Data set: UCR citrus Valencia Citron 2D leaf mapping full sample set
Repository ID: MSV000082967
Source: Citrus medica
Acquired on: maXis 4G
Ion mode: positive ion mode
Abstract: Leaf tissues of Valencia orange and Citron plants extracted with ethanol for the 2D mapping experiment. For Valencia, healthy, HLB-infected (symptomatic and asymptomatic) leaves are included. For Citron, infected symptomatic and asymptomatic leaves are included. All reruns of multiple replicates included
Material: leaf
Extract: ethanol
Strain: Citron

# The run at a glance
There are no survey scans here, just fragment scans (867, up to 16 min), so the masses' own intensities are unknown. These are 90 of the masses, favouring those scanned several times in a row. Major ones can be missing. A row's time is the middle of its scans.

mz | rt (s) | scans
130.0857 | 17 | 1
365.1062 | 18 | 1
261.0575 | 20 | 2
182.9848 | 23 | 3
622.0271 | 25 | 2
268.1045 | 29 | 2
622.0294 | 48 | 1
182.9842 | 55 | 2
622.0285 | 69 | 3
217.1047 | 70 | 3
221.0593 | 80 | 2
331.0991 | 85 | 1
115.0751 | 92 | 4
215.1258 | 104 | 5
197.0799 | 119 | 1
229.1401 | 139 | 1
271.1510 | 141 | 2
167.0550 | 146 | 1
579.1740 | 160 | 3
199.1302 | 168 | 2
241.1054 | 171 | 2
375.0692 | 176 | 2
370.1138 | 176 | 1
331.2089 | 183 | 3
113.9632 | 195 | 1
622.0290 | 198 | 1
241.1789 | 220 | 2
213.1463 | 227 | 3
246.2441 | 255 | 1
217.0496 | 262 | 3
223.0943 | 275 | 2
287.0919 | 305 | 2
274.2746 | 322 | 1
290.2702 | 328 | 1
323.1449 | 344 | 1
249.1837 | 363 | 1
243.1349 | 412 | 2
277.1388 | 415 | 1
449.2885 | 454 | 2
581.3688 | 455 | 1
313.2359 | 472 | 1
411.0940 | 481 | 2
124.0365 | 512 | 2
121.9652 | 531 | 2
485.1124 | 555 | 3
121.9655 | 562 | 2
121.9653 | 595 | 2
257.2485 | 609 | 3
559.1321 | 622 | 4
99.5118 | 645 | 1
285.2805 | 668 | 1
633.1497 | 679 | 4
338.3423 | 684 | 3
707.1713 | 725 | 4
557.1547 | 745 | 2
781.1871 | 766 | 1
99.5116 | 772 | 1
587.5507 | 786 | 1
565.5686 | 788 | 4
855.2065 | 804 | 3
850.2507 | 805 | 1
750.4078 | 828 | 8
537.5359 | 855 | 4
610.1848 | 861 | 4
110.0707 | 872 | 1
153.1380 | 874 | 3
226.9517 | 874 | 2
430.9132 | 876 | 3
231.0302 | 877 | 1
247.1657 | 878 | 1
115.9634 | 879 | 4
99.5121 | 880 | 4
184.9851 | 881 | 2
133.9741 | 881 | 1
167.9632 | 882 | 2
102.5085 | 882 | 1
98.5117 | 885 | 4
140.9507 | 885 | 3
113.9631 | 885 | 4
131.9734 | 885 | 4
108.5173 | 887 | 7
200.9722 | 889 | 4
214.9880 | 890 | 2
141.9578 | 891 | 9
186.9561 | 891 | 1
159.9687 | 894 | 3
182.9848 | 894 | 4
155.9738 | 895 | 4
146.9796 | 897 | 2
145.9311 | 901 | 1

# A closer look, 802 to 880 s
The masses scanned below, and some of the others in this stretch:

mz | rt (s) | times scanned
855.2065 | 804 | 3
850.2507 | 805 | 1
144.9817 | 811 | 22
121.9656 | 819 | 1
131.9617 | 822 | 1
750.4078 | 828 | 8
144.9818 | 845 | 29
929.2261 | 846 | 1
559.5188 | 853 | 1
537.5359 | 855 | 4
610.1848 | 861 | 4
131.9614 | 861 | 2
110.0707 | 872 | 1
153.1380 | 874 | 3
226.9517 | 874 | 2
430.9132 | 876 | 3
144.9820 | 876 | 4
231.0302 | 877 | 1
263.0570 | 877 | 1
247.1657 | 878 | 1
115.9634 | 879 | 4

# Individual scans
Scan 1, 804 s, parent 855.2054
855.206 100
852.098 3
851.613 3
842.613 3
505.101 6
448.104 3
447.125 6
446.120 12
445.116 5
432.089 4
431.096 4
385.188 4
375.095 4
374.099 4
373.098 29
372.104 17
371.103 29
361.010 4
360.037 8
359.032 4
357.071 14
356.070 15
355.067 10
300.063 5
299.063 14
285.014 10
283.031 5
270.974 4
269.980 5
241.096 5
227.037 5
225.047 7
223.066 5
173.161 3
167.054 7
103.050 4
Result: Best ion formula, uncertain: C42H40NaO18+. This scan alone may not settle the call. (p = 0.76).
Annotated peaks: 855.206 C42H40NaO18+ precursor; 355.067 C15H15O10+; 283.031 C8H11O11+; 167.054 C5H11O6+

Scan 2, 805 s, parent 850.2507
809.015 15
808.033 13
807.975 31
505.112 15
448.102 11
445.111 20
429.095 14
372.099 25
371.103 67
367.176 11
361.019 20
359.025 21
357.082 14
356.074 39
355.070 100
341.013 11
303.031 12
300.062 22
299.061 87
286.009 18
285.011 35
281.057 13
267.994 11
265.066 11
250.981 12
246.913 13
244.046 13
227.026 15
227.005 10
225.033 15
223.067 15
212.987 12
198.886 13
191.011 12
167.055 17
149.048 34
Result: Reads as siloxane background ion. This scan alone may not settle the call. (p = 0.93)

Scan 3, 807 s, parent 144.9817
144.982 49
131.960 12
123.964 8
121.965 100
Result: Reads as inorganic or metal-containing ion. (p = 0.80)

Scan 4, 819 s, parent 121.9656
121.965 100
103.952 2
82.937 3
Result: Reads as inorganic or metal-containing ion. This scan alone may not settle the call. (p = 0.62)

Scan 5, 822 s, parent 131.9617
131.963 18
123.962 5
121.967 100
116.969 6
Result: Reads as inorganic or metal-containing ion. This scan alone may not settle the call. (p = 0.73)

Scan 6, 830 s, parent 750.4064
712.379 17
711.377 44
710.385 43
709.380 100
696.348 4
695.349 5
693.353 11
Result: Formula candidates: C39H60NO13+, score 0.19. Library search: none.

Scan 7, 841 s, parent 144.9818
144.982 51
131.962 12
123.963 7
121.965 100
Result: Reads as inorganic or metal-containing ion. (p = 0.80)

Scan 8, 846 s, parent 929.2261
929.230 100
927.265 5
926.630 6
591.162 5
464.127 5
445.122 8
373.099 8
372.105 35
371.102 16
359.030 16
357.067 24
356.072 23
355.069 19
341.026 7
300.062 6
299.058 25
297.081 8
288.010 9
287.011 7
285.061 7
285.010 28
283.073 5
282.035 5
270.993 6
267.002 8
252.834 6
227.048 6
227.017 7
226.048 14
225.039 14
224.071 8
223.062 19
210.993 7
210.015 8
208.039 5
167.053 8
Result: Reads as siloxane background ion. This scan alone may not settle the call. (p = 0.93)

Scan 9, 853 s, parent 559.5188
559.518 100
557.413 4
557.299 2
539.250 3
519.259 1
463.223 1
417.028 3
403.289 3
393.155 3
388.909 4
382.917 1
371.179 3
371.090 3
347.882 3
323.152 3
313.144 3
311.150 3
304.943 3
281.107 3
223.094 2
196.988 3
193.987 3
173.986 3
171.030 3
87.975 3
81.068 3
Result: Ion formula C34H68N2NaO2+; adduct and structure open. This ion alone may not settle the call.

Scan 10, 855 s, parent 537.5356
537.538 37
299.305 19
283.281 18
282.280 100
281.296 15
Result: Tentatively N-[2-(hexadecanoylamino)ethyl]hexadecanamide, CCCCCCCCCCCCCCCC(=O)NCCNC(=O)CCCCCCCCCCCCCCC or a related isomer (C34H68N2O2, [M+H]+). (p = 0.68). Class: Fatty Acyls.
Annotated peaks: 537.538 C34H69N2O2+ precursor; 299.305 C18H39N2O+; 282.280 C18H36NO+; 281.296 C18H37N2+

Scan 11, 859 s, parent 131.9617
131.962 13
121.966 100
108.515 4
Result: Reads as inorganic or metal-containing ion. This scan alone may not settle the call. (p = 0.60)

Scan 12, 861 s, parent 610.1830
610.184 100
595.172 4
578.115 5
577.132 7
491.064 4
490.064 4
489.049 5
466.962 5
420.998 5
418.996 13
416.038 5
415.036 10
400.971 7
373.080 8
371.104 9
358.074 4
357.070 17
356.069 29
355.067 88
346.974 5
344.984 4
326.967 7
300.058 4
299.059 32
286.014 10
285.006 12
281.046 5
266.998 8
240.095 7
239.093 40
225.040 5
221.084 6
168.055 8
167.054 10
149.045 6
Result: Reads as siloxane background ion. (p = 0.95)

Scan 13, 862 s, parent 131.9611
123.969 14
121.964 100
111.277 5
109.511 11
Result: Reads as inorganic or metal-containing ion. This scan alone may not settle the call. (p = 0.77)

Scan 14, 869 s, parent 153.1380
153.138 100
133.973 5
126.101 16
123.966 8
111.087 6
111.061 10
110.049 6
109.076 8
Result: Best ion formula, uncertain: C9H17N2+. This scan alone may not settle the call.

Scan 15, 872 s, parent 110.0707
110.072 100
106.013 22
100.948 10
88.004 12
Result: Ion formula C5H8N3+; adduct and structure open. This scan alone may not settle the call.

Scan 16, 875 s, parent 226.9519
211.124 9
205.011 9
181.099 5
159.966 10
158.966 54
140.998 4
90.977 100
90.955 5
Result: Reads as salt cluster ion. (p = 0.97)

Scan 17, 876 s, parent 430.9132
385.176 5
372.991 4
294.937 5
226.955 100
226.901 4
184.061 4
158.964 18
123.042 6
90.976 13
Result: Reads as salt cluster ion. (p = 0.80)

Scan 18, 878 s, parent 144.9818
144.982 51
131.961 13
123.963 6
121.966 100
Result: Reads as inorganic or metal-containing ion. (p = 0.80)

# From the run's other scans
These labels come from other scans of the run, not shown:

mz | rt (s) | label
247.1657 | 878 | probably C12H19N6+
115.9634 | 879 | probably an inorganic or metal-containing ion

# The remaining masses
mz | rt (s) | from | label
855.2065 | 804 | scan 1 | tentatively C42H40NaO18+
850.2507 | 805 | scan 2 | probably a siloxane background ion
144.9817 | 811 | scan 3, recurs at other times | probably an inorganic or metal-containing ion (perhaps background, or a peak's tail)
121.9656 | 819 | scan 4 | probably an inorganic or metal-containing ion
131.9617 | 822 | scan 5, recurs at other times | probably an inorganic or metal-containing ion (perhaps background, or a peak's tail)
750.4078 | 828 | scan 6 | unknown
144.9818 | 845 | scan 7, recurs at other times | probably an inorganic or metal-containing ion (perhaps background, or a peak's tail)
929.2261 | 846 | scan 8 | probably a siloxane background ion
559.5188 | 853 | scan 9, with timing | probably [M+Na]+ of the molecule that gives 537.5359 (tentatively N-[2-(hexadecanoylamino)ethyl]hexadecanamide or an isomer), usually a lab contaminant
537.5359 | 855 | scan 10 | tentatively N-[2-(hexadecanoylamino)ethyl]hexadecanamide or an isomer, C34H68N2O2 [M+H]+, usually a lab contaminant
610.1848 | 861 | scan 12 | probably a siloxane background ion
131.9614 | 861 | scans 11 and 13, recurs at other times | probably an inorganic or metal-containing ion (perhaps background, or a peak's tail)
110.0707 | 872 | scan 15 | probably C5H8N3+
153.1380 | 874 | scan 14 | tentatively C9H17N2+
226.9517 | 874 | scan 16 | probably a salt cluster ion
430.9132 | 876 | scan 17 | probably a salt cluster ion
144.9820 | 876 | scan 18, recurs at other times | probably an inorganic or metal-containing ion (perhaps background, or a peak's tail)
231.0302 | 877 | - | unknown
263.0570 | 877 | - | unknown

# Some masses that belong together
- At 855 s, 2 masses probably come from one molecule, tentatively N-[2-(hexadecanoylamino)ethyl]hexadecanamide or an isomer (C34H68N2O2), usually a lab contaminant: 537.5359 [M+H]+ and 559.5188 [M+Na]+.